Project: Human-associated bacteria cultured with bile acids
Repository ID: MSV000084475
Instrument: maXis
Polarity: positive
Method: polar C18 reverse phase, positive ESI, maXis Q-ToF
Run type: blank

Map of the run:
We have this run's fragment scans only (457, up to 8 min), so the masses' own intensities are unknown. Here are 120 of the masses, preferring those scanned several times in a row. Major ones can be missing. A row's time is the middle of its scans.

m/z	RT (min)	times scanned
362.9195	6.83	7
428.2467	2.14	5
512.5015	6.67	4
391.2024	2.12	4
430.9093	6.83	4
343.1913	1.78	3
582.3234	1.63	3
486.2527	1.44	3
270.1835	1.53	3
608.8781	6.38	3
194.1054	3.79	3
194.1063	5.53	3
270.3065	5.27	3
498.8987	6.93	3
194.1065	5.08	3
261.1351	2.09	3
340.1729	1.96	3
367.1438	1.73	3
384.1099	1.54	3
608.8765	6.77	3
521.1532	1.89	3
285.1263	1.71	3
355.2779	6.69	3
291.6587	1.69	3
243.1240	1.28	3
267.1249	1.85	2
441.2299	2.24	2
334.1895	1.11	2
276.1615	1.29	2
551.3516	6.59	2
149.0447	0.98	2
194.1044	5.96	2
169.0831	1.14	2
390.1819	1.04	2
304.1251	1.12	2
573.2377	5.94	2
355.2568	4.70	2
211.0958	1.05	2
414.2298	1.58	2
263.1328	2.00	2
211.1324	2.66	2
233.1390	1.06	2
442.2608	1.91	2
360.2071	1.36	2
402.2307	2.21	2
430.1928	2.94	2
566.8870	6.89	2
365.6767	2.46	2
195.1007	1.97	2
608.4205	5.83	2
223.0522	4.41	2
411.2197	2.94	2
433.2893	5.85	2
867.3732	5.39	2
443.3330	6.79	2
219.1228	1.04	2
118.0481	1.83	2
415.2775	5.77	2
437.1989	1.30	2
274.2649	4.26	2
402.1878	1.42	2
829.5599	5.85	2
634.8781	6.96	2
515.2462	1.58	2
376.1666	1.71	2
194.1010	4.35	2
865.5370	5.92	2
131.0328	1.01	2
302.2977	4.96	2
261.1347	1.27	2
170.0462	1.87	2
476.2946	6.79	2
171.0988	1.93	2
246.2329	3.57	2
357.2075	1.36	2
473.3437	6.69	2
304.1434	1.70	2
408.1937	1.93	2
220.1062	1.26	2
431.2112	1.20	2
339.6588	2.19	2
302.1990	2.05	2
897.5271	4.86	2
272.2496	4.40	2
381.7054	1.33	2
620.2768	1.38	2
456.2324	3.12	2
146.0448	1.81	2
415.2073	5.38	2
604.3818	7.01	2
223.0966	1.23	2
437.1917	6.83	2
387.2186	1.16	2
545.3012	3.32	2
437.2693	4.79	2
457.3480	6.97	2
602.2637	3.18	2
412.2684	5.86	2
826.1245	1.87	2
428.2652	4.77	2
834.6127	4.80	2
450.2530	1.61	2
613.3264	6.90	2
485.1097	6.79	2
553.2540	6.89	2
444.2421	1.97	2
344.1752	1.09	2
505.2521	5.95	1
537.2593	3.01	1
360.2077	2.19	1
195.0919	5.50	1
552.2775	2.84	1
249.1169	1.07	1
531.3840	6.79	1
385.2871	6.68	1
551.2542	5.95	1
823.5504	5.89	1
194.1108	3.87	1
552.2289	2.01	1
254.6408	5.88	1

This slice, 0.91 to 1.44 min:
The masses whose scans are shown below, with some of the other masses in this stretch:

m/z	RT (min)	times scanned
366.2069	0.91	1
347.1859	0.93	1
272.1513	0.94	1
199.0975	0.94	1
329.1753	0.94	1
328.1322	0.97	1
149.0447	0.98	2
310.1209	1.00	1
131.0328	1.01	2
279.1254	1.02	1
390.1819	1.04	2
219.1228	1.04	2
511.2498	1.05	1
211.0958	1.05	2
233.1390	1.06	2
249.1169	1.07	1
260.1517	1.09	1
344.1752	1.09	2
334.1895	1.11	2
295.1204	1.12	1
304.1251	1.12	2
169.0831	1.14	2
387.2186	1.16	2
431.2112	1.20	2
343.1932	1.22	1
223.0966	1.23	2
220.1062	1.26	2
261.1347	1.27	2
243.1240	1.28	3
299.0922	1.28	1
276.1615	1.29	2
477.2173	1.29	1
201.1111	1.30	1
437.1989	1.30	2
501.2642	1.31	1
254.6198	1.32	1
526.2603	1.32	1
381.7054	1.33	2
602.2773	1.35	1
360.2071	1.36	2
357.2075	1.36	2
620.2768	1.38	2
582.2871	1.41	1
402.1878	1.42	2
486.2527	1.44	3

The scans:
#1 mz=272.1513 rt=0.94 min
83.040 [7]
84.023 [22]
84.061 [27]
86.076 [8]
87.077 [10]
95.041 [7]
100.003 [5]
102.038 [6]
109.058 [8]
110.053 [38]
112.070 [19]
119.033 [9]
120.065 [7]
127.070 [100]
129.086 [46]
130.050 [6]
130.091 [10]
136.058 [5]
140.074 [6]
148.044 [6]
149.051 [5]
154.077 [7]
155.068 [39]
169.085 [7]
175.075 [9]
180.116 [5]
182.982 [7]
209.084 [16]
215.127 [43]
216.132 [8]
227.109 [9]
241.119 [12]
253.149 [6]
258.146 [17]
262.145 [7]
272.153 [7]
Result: Low-mass fragments fit 130.050 C5H8NO3+, 100.003 C3H2NO3+.

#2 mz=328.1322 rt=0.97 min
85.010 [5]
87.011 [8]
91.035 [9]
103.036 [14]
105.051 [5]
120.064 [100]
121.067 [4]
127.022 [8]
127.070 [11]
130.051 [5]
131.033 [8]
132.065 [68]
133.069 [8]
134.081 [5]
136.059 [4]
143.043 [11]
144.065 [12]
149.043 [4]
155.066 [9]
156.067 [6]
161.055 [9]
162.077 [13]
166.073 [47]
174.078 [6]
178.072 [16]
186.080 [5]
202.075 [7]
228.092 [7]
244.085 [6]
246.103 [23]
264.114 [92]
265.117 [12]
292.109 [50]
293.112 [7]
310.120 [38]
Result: Low-mass fragments fit 144.065 C6H10NO3+, 134.081 C5H12NO3+, 132.065 C5H10NO3+, 130.051 C5H8NO3+.

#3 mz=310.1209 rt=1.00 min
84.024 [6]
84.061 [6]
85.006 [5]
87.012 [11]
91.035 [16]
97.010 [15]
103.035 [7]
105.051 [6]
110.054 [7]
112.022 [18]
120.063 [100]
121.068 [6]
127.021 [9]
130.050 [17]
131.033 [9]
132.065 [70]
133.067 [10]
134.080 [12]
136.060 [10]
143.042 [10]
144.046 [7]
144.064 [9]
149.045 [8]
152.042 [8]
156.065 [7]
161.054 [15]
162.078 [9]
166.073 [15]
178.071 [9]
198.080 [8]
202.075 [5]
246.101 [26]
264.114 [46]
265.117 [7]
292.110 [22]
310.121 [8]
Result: Mass differences fit H2O to 292.110, CH2O2 to 264.114. Low-mass fragments fit 132.065 C5H10NO3+, 130.050 C5H8NO3+.

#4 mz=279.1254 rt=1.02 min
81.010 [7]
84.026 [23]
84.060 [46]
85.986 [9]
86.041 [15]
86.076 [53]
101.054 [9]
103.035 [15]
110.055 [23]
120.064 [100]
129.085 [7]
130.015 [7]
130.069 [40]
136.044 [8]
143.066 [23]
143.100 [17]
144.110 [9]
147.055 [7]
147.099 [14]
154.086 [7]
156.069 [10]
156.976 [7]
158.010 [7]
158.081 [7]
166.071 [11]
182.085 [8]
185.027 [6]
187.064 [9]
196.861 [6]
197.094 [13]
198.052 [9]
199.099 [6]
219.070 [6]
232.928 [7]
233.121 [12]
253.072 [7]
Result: Mass differences fit CH2O2 to 233.121.

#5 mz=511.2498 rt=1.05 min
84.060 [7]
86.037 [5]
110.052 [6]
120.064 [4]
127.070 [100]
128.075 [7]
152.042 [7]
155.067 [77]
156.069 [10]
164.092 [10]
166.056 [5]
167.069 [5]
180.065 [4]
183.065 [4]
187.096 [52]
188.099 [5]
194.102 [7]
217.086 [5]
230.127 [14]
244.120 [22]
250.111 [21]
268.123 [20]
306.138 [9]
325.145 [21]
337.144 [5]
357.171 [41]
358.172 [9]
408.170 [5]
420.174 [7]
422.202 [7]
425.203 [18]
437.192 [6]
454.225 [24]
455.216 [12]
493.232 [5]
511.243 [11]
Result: Likely formula C22H34N6O8 ([M+H]+, ion C22H35N6O8+). Likely class: Polypeptides. A better scan would help confirm this.
Annotated peaks: m/z 180.065 C9H10NO3+; m/z 183.065 C9H11O4+; m/z 187.096 C9H15O4+; m/z 194.102 C7H16NO5+; m/z 217.086 C13H13O3+; m/z 244.120 C12H14N5O+; m/z 250.111 C16H14N2O+•; m/z 422.202 C19H28N5O6+ (loss of C3H7NO2); m/z 425.203 C19H29N4O7+ (loss of C3H6N2O); m/z 455.216 C20H31N4O8+ (loss of C2H4N2)
Possible structures for C22H34N6O8 [M+H]+ (probability): CC(NC(=O)C1CCCN1C(=O)CNC(=O)C1CC(O)CN1C(=O)C1CCCN1C(=O)CN)C(=O)O: 28%; none of these: 72%

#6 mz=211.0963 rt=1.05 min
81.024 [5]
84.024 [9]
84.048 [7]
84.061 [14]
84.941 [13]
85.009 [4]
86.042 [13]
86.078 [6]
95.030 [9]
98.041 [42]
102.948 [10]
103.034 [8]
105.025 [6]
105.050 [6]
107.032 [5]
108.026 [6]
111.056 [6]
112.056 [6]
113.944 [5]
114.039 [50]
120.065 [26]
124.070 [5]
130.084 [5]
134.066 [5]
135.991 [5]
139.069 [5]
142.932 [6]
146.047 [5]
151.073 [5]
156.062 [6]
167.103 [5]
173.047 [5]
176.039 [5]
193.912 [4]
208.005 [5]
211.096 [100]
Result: Unknown.

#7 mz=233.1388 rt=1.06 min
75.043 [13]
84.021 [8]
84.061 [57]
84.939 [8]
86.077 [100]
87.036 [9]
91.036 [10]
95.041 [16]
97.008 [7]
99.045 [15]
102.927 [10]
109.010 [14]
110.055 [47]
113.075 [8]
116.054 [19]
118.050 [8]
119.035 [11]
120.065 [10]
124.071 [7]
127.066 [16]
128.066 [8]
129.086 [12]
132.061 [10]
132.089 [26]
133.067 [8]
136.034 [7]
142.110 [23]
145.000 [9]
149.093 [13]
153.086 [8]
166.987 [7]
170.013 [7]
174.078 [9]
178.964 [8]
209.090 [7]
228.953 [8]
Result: Low-mass fragments fit 99.045 C5H7O2+, 75.043 C3H7O2+.

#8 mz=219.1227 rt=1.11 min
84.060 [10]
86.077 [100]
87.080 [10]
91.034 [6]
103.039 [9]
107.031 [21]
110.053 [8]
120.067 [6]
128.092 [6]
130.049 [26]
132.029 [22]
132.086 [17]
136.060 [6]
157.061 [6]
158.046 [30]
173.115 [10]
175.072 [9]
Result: Low-mass fragments fit 103.039 C4H7O3+.

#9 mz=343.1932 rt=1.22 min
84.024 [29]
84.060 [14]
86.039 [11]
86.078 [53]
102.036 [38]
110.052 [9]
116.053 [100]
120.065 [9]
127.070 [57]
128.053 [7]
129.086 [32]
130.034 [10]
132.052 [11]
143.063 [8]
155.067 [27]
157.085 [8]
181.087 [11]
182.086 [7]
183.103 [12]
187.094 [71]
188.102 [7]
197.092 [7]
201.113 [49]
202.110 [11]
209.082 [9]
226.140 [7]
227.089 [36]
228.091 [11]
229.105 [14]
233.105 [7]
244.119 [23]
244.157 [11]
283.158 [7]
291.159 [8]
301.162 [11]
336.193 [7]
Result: Low-mass fragments fit 120.065 C4H10NO3+.

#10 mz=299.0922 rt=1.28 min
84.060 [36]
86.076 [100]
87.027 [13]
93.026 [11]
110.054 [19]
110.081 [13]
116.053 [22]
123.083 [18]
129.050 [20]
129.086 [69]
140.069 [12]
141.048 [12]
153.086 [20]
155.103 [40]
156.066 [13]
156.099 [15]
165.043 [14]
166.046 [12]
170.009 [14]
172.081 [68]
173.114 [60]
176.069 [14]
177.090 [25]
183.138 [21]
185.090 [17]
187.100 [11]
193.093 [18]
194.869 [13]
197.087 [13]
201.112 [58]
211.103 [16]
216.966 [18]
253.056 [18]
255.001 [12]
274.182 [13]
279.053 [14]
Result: Low-mass fragments fit 156.066 C7H10NO3+.

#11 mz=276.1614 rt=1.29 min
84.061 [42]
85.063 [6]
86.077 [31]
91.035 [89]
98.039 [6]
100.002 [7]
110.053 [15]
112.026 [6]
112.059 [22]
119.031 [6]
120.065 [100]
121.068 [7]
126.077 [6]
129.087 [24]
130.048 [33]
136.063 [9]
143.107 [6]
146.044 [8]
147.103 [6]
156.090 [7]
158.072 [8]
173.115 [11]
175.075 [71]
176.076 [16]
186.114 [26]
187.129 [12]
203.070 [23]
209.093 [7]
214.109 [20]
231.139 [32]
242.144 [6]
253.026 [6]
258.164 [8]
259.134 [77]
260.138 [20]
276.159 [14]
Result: Mass differences fit NH3 to 259.134. Low-mass fragments fit 143.107 C8H15O2+, 120.065 C4H10NO3+.

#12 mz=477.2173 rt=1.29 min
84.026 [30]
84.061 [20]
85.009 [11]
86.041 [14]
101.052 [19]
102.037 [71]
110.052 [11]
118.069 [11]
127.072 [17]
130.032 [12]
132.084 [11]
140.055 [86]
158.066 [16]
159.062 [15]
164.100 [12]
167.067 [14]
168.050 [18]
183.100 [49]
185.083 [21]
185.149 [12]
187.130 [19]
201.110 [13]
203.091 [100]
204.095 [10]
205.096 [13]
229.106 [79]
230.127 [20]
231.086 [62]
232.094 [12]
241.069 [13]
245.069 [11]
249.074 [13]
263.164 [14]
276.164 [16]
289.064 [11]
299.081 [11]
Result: Likely formula C19H32N4O10 ([M+H]+, ion C19H33N4O10+). A better scan would help confirm this.
Annotated peaks: m/z 140.055 C3H10NO5+; m/z 167.067 C4H11N2O5+; m/z 168.050 C4H10NO6+; m/z 183.100 C8H13N3O2+•; m/z 185.083 C10H9N4+; m/z 203.091 C9H15O5+; m/z 229.106 C11H17O5+; m/z 232.094 C8H14N3O5+; m/z 241.069 C9H11N3O5+•; m/z 245.069 C13H11NO4+•; m/z 249.074 C11H11N3O4+•; m/z 263.164 C16H23O3+; m/z 289.064 C5H13N4O10+

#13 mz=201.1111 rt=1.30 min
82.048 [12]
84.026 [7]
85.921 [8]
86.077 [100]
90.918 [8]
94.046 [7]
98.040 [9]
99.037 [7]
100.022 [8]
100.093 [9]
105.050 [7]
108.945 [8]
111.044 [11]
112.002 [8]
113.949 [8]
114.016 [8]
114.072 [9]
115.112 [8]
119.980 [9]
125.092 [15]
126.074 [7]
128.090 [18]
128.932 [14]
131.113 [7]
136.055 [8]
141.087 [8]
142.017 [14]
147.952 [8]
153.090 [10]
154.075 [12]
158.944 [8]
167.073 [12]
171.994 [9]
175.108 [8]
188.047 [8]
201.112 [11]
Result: Low-mass fragments fit 115.112 C7H15O+.

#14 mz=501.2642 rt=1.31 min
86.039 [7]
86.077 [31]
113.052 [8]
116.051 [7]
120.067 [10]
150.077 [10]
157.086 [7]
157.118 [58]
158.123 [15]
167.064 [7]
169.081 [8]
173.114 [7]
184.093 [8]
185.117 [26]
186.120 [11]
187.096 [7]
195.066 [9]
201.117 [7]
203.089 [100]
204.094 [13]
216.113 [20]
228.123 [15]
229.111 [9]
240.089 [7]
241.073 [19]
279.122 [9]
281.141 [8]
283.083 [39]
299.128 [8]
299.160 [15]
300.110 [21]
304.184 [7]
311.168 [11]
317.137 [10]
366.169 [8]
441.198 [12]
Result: Tentative composition C21H37N6O8+. A better scan would help confirm this.
Annotated peaks: m/z 150.077 C6H8N5+; m/z 157.086 C8H13O3+; m/z 169.081 C4H13N2O5+; m/z 184.093 C4H14N3O5+; m/z 185.117 C10H17O3+; m/z 187.096 C9H15O4+; m/z 216.113 C12H14N3O+; m/z 240.089 C12H10N5O+; m/z 279.122 C15H19O5+; m/z 299.160 C14H23N2O5+; m/z 441.198 C19H29N4O8+ (loss of C2H8N2)

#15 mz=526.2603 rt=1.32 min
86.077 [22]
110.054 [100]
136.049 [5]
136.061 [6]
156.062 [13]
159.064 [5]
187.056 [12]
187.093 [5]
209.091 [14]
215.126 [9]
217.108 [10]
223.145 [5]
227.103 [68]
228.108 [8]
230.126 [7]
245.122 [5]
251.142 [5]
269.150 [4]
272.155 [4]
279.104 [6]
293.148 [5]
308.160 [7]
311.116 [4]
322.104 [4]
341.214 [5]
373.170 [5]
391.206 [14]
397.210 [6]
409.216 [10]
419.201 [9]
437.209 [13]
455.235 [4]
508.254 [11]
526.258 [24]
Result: Likely formula C22H35N7O8 ([M+H]+, ion C22H36N7O8+). Likely class: Polypeptides. A better scan would help confirm this.
Annotated peaks: m/z 136.061 C5H6N5+; m/z 159.064 C7H11O4+; m/z 187.056 C3H11N2O7+; m/z 215.126 C7H15N6O2+; m/z 223.145 C12H19N2O2+; m/z 279.104 C7H15N6O6+; m/z 308.160 C15H22N3O4+; m/z 322.104 C14H16N3O6+; m/z 341.214 C11H29N6O6+; m/z 508.254 C22H34N7O7+ (loss of H2O); m/z 526.258 C22H36N7O8+ (precursor)
Possible structures for C22H35N7O8 [M+H]+ (probability): CC(C)CC(NC(=O)CNC(=O)C(N)CCC(=O)O)C(=O)NC(Cc1cnc[nH]1)C(=O)NC(C)C(=O)O: 11%; none of these: 89%

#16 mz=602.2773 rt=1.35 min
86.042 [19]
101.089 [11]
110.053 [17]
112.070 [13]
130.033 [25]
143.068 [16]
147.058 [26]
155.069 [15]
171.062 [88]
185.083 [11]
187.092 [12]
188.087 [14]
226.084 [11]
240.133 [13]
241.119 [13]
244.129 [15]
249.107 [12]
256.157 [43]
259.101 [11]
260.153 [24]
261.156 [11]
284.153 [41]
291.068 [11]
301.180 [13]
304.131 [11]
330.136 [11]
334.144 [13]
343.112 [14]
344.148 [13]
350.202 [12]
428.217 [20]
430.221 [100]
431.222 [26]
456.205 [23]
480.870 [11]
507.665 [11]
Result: Likely formula C24H39N7O11 ([M+H]+, ion C24H40N7O11+). A better scan would help confirm this.
Annotated peaks: m/z 155.069 C6H9N3O2+•; m/z 185.083 C12H11NO+•; m/z 226.084 C10H8N7+; m/z 244.129 C10H18N3O4+; m/z 249.107 C9H17N2O6+; m/z 260.153 C15H20N2O2+•; m/z 284.153 C17H20N2O2+•; m/z 301.180 C19H25O3+; m/z 350.202 C13H28N5O6+; m/z 456.205 C14H30N7O10+

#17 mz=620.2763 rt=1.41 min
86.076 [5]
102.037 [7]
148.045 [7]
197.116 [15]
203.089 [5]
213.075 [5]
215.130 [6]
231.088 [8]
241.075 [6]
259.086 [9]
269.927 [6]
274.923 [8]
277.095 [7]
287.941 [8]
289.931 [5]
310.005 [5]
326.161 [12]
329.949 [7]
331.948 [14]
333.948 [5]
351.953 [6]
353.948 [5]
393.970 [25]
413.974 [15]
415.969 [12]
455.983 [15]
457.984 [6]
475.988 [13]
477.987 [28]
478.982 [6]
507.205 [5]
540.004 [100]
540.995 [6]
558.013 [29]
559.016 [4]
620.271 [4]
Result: Composition C25H42N5O13+; not identified further. A better scan would help confirm this. Some main peaks are unassigned, so the spectrum may be mixed.

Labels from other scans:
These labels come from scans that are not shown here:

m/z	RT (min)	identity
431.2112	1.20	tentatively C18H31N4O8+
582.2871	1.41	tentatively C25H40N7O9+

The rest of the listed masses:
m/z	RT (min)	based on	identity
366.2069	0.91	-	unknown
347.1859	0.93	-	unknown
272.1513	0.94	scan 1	unknown
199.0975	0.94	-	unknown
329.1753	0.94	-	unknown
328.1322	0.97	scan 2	unknown
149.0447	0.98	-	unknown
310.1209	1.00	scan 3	unknown
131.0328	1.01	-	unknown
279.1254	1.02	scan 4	unknown
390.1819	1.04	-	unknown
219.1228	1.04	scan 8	unknown
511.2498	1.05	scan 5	probably C22H34N6O8 [M+H]+
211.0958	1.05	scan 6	unknown
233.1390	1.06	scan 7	unknown
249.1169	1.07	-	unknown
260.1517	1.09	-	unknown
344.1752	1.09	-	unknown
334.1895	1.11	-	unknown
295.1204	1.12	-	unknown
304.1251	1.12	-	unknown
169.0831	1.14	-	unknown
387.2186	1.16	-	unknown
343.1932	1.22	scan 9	unknown
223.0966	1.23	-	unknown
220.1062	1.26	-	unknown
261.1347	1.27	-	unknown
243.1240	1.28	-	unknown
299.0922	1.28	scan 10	unknown
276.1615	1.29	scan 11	unknown
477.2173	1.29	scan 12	probably C19H32N4O10 [M+H]+
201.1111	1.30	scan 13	unknown
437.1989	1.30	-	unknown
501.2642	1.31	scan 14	tentatively C21H37N6O8+
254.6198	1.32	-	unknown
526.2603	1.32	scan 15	probably C22H35N7O8 [M+H]+
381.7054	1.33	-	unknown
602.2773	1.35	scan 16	probably C24H39N7O11 [M+H]+
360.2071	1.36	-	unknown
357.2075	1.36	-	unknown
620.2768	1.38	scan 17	probably C25H42N5O13+ (the spectrum may be mixed)
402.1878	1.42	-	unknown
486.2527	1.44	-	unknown